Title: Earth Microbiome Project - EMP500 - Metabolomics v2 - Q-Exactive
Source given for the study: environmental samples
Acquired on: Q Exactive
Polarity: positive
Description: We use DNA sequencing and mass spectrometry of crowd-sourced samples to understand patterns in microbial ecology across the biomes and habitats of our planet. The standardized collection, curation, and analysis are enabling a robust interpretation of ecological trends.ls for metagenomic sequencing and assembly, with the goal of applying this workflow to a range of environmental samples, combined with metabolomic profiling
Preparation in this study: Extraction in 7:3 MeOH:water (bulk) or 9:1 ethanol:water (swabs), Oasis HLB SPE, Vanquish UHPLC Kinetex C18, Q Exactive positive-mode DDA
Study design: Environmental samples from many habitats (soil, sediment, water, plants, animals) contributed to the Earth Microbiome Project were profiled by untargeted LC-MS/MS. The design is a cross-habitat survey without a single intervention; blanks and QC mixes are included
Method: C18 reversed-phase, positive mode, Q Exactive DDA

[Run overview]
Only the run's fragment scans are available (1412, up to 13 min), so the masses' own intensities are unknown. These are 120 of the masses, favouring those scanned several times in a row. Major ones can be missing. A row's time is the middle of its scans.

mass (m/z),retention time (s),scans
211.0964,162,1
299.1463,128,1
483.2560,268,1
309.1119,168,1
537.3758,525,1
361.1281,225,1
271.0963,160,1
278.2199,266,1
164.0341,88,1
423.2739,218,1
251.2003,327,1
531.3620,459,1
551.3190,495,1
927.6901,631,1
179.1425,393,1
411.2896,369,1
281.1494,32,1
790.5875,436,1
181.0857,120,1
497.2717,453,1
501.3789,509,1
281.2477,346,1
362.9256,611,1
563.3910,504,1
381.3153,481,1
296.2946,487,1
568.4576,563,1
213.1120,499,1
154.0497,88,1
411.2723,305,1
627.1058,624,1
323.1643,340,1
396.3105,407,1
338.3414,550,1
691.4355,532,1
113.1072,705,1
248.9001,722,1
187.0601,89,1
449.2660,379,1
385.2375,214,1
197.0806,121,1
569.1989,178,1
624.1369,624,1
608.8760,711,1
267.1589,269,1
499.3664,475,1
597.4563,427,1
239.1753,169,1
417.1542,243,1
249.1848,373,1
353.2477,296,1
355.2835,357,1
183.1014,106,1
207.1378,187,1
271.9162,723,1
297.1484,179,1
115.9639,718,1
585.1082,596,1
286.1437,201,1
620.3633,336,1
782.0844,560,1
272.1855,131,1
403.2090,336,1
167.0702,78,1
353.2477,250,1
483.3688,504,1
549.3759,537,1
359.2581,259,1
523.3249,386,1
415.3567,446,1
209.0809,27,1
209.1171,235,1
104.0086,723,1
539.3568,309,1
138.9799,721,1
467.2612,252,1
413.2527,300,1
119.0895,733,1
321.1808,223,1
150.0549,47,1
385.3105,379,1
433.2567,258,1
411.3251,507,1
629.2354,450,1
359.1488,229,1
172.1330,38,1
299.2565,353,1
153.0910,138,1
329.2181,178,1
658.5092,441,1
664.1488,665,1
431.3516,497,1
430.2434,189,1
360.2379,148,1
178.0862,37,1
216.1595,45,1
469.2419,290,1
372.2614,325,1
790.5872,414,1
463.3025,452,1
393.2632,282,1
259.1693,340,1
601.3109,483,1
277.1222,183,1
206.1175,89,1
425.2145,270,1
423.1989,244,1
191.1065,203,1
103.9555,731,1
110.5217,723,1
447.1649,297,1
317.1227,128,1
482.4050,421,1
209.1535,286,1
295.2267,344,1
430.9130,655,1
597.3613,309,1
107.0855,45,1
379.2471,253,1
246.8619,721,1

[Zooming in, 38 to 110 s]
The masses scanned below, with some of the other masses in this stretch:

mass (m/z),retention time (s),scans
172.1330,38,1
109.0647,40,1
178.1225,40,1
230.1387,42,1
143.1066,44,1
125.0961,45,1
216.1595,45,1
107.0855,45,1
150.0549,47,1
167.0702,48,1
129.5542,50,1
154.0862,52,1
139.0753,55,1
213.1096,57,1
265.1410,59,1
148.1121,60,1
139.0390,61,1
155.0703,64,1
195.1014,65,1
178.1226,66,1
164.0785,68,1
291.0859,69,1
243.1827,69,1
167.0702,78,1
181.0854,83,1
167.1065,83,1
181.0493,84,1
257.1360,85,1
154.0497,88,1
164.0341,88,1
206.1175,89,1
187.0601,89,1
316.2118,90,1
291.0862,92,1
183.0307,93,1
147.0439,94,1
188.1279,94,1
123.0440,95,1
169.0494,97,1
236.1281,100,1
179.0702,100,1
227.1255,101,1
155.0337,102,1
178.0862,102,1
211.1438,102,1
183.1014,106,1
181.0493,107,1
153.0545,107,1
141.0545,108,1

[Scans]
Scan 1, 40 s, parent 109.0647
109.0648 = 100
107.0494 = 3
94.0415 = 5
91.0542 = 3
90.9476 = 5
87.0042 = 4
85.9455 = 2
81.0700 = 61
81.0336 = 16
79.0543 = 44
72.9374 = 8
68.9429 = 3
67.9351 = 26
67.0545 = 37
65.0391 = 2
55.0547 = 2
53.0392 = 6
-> Ion C7H9O+, likely [M+H]+ of C7H8O; structure open.
Peak formulas, by exact mass:
- 53.0392 C4H5+ loss of C3H4O
- 67.0545 C5H7+ loss of C2H2O
- 79.0543 C6H7+ loss of CH2O
- 81.0336 C5H5O+ loss of C2H4
- 81.0700 C6H9+ loss of CO
- 91.0542 C7H7+ loss of H2O
- 109.0648 C7H9O+ (precursor)
Candidates for C7H8O [M+H]+, with the chance of each:
- 11% Benzyl alcohol, OCc1ccccc1
- 89% other

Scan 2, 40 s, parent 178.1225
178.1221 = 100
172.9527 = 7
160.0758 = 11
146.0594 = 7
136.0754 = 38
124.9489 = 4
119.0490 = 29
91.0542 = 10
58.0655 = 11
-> The ion is C11H16NO+.
Peak formulas, by exact mass:
- 58.0655 C3H8N+ loss of C8H8O
- 91.0542 C7H7+ loss of C4H9NO
- 119.0490 C8H7O+ loss of C3H9N
- 136.0754 C8H10NO+ loss of C3H6
- 178.1221 C11H16NO+ (precursor)
Candidates for C11H17NO2 [M+H-H2O]+, with the chance of each:
- 16% Deterenol, CC(C)NCC(O)c1ccc(O)cc1
- 7% Metaterol, CC(C)NCC(O)c1cccc(O)c1
- 77% other

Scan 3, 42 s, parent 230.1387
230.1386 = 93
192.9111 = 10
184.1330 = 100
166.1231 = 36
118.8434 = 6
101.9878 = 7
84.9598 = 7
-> Ion C11H20NO4+, likely [M+H]+ of C11H19NO4; structure open.
Peak formulas, by exact mass:
- 166.1231 C10H16NO+ loss of CH2O2 + H2O
- 184.1330 C10H18NO2+ loss of CH2O2
- 230.1386 C11H20NO4+ (precursor)
Candidates for C11H19NO4 [M+H]+, with the chance of each:
- 24% 1-(5-carboxypentyl)pyrrolidine-2-carboxylic acid, O=C(O)CCCCCN1CCCC1C(=O)O
- 13% CC(C)CC(C(=O)O)N1CCCC1C(=O)O
- 5% O=C(O)CCCC(NC1CCCC1)C(=O)O
- 3% C=CCCCNC(CCCC(=O)O)C(=O)O (in silico)
- 55% other

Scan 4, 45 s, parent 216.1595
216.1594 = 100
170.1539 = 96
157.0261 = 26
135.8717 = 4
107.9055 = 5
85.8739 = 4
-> Ion C11H22NO3+, likely [M+H]+ of C11H21NO3; structure open. Likely class: Carboxylic acids and derivatives.
Peak formulas, by exact mass:
- 170.1539 C10H20NO+ loss of CH2O2
- 216.1594 C11H22NO3+ (precursor)

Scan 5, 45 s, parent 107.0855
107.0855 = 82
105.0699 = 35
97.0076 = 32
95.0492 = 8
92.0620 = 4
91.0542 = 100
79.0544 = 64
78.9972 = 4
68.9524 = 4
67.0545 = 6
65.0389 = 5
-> The ion is C8H11+.
Peak formulas, by exact mass:
- 65.0389 C5H5+ loss of C3H6
- 67.0545 C5H7+ loss of C3H4
- 79.0544 C6H7+ loss of C2H4
- 91.0542 C7H7+ loss of CH4
- 107.0855 C8H11+ (precursor)

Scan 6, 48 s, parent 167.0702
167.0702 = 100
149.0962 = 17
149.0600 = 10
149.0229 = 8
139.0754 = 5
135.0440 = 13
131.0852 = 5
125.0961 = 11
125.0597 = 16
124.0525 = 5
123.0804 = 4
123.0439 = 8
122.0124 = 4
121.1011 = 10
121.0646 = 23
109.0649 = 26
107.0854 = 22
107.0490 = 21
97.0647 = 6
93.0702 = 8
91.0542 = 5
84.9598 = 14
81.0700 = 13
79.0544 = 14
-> The ion is C9H11O3+.
Peak formulas, by exact mass:
- 79.0544 C6H7+ loss of C3H4O3
- 81.0700 C6H9+ loss of C3H2O3
- 91.0542 C7H7+ loss of C2H4O3
- 93.0702 C7H9+ loss of C2H2O3
- 97.0647 C6H9O+ loss of C3H2O2
- 107.0490 C7H7O+ loss of C2H4O2
- 109.0649 C7H9O+ loss of C2H2O2
- 121.0646 C8H9O+ loss of CH2O2
- 123.0439 C7H7O2+ loss of C2H4O
- 123.0804 C8H11O+ loss of CO2
- 124.0525 C7H8O2+•
- 125.0597 C7H9O2+ loss of C2H2O
- 135.0440 C8H7O2+ loss of CH4O
- 139.0754 C8H11O2+ loss of CO
- 149.0600 C9H9O2+ loss of H2O
- 167.0702 C9H11O3+ (precursor)

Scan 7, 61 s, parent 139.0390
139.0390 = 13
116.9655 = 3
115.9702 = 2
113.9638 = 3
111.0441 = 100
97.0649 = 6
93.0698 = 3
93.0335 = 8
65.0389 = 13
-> Ion C7H7O3+, likely [M+H]+ of C7H6O3; structure open.
Peak formulas, by exact mass:
- 65.0389 C5H5+ loss of C2H2O3
- 93.0335 C6H5O+ loss of CH2O2
- 111.0441 C6H7O2+ loss of CO
- 139.0390 C7H7O3+ (precursor)
Candidates for C7H6O3 [M+H]+, with the chance of each:
- 18% 3,4-Dihydroxybenzaldehyde, O=Cc1ccc(O)c(O)c1
- 7% 3,5-Dihydroxybenzaldehyde, O=Cc1cc(O)cc(O)c1
- 5% 2,3-Dihydroxybenzaldehyde, O=Cc1cccc(O)c1O
- 3% 2,5-Dihydroxybenzaldehyde, O=Cc1cc(O)ccc1O
- 67% other

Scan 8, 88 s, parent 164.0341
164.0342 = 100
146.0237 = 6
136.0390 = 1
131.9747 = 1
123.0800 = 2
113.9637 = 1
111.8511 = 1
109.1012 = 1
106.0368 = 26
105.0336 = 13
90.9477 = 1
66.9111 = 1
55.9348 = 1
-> Ion C8H6NO3+, likely [M+H]+ of C8H5NO3; structure open.

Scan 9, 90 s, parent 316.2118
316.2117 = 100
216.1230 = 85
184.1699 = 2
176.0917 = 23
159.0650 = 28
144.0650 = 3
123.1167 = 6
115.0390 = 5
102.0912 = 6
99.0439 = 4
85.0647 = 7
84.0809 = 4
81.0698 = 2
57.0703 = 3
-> Tentatively COC(=O)CCC(=O)OCCN1C(C)(C)CC(O)CC1(C)C (C16H29NO5, [M+H]+).
Peak formulas, by exact mass:
- 84.0809 C5H10N+
- 85.0647 C5H9O+
- 99.0439 C5H7O2+
- 102.0912 C5H12NO+
- 115.0390 C5H7O3+
- 123.1167 C9H15+ loss of C7H15NO5
- 159.0650 C7H11O4+ loss of C9H19NO
- 176.0917 C7H14NO4+ loss of C9H16O
- 216.1230 C10H18NO4+ loss of C6H12O
- 316.2117 C16H30NO5+ (precursor)
Candidates for C16H29NO5 [M+H]+, with the chance of each:
- 66% COC(=O)CCC(=O)OCCN1C(C)(C)CC(O)CC1(C)C
- 6% C=C(CC(=O)OC)OOCCN1C(C)(C)CC(O)CC1(C)C
- 3% COC(=O)CCC(=O)OCCN1C(C)(C)CCC(O)C1(C)C
- 25% other

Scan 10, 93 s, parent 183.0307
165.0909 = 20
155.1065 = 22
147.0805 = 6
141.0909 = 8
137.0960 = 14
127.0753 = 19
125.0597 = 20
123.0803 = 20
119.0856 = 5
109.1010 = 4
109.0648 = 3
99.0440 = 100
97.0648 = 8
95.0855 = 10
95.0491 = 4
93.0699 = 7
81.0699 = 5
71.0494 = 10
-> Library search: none. Formula: undetermined. Low-mass fragments fit 71.0494 C4H7O+.

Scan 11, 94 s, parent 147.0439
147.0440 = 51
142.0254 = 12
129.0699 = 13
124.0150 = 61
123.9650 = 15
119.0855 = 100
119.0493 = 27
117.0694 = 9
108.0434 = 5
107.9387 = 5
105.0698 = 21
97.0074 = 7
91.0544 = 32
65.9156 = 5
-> The ion is C9H7O2+.

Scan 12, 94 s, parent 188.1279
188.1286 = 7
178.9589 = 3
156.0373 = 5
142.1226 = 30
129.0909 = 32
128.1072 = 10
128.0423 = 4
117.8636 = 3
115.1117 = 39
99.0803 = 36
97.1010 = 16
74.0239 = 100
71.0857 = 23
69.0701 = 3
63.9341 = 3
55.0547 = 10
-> Tentatively 2-amino-4-oxononanoic acid, CCCCCC(=O)CC(N)C(=O)O (C9H17NO3, [M+H]+). Likely class: Carboxylic acids and derivatives.
Peak formulas, by exact mass:
- 55.0547 C4H7+ loss of C5H11NO3
- 71.0857 C5H11+ loss of C4H7NO3
- 74.0239 C2H4NO2+ loss of C7H14O
- 97.1010 C7H13+ loss of C2H5NO3
- 99.0803 C6H11O+ loss of C3H7NO2
- 115.1117 C7H15O+ loss of C2H3NO2
- 128.1072 C7H14NO+ loss of C2H4O2
- 129.0909 C7H13O2+ loss of C2H5NO
- 142.1226 C8H16NO+ loss of CH2O2
- 188.1286 C9H18NO3+ (precursor)
Candidates for C9H17NO3 [M+H]+, with the chance of each:
- 68% 2-amino-4-oxononanoic acid, CCCCCC(=O)CC(N)C(=O)O
- 32% other

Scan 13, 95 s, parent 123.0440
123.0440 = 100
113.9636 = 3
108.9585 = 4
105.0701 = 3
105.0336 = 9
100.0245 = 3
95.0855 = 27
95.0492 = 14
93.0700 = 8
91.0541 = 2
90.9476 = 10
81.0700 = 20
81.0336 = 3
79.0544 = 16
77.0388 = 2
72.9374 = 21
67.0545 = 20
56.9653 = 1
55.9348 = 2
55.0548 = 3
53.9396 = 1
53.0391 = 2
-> Ion C7H7O2+, likely [M+H]+ of C7H6O2; structure open.

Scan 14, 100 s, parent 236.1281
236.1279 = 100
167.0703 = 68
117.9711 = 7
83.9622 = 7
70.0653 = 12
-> Ion C13H18NO3+, likely [M+H]+ of C13H17NO3; structure open.
Peak formulas, by exact mass:
- 70.0653 C4H8N+ loss of C9H10O3
- 167.0703 C9H11O3+ loss of C4H7N
- 236.1279 C13H18NO3+ (precursor)
Candidates for C13H17NO3 [M+H]+, with the chance of each:
- 10% CCCc1oc(C(=O)O)cc1CN1CC=CC1 (in silico)
- 5% CCCc1oc(C(=O)O)cc1CN1C=CCC1 (in silico)
- 85% other

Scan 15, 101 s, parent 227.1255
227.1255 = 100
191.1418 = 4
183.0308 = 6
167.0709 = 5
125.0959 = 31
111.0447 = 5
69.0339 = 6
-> Best ion formula, uncertain: C10H20NaO4+. Another ion of the same compound would help confirm this.
Peak formulas, by exact mass:
- 69.0339 C4H5O+
- 111.0447 C6H7O2+
- 125.0959 C8H13O+
- 227.1255 C10H20NaO4+ (precursor)

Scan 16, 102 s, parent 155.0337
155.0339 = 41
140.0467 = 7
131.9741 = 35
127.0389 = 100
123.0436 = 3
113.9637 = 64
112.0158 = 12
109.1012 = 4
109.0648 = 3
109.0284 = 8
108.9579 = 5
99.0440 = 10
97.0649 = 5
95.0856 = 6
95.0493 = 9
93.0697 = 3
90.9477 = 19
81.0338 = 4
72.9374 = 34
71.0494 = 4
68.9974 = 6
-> Ion C7H7O4+, likely [M+H]+ of C7H6O4; structure open.

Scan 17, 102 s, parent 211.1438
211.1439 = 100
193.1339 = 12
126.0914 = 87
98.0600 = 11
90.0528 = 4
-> Tentatively 1-[3-(2-oxopyrrolidin-1-yl)propyl]pyrrolidin-2-one, O=C1CCCN1CCCN1CCCC1=O (C11H18N2O2, [M+H]+).
Peak formulas, by exact mass:
- 98.0600 C5H8NO+ loss of C6H11NO
- 126.0914 C7H12NO+ loss of C4H7NO
- 193.1339 C11H17N2O+ loss of H2O
- 211.1439 C11H19N2O2+ (precursor)
Candidates for C11H18N2O2 [M+H]+, with the chance of each:
- 62% 1-[3-(2-oxopyrrolidin-1-yl)propyl]pyrrolidin-2-one, O=C1CCCN1CCCN1CCCC1=O
- 38% other

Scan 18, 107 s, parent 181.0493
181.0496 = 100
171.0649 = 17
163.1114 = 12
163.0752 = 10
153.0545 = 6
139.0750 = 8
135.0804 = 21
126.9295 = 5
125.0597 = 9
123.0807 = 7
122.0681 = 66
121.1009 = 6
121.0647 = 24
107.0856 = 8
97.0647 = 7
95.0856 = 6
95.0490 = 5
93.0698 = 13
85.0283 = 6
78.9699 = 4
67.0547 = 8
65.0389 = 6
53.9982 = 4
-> The ion is C9H9O4+. A better scan would help confirm this.

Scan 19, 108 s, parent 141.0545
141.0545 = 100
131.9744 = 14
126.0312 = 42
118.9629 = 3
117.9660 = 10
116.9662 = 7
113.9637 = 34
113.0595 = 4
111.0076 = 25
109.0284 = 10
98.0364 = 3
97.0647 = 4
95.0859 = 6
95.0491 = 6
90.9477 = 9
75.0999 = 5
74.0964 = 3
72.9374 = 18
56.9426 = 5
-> Ion C7H9O3+, likely [M+H]+ of C7H8O3; structure open.

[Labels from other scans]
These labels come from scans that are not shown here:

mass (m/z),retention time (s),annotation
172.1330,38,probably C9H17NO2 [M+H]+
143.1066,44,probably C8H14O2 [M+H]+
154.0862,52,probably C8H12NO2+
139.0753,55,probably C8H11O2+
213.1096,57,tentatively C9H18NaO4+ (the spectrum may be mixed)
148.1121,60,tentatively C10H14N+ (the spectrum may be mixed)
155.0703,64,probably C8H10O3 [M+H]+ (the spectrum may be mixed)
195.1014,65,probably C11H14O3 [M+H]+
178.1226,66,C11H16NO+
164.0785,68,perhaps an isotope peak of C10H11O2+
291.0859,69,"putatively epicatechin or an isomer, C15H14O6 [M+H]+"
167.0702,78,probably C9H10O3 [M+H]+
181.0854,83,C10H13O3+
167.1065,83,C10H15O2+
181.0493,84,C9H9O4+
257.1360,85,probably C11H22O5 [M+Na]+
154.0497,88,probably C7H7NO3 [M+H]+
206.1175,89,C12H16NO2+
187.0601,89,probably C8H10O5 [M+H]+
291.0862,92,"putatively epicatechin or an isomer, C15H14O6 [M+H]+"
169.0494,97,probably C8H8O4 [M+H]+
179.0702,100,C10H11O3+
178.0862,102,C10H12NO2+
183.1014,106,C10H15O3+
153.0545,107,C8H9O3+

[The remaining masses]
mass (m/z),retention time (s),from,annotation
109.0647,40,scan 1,probably C7H8O [M+H]+
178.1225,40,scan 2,C11H16NO+
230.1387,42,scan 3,probably C11H19NO4 [M+H]+
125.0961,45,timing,probably [M+H-H2O]+ of the molecule that gives 143.1066 (C8H14O2)
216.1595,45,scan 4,probably C11H21NO3 [M+H]+
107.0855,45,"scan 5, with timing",probably [M+H-2H2O]+ of the molecule that gives 143.1066 (C8H14O2)
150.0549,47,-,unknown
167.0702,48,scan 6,C9H11O3+
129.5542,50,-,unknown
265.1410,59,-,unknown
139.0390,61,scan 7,probably C7H6O3 [M+H]+
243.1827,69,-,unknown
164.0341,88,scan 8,probably C8H5NO3 [M+H]+
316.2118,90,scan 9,"tentatively COC(=O)CCC(=O)OCCN1C(C)(C)CC(O)CC1(C)C, C16H29NO5 [M+H]+, usually a lab contaminant"
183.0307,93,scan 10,unknown
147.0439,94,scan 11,probably C9H7O2+
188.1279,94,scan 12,"tentatively 2-amino-4-oxononanoic acid, C9H17NO3 [M+H]+"
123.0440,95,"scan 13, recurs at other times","probably C7H6O2 [M+H]+ (perhaps background, or a peak's tail)"
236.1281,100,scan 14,probably C13H17NO3 [M+H]+
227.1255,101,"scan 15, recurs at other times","tentatively C10H20NaO4+ (perhaps background, or a peak's tail)"
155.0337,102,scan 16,probably C7H6O4 [M+H]+
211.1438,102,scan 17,"tentatively 1-[3-(2-oxopyrrolidin-1-yl)propyl]pyrrolidin-2-one, C11H18N2O2 [M+H]+"
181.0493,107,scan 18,probably C9H9O4+
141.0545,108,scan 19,probably C7H8O3 [M+H]+

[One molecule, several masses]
- At 44 s, 3 masses probably come from one molecule, C8H14O2: 143.1066 [M+H]+, 125.0961 [M+H-H2O]+ and 107.0855 [M+H-2H2O]+.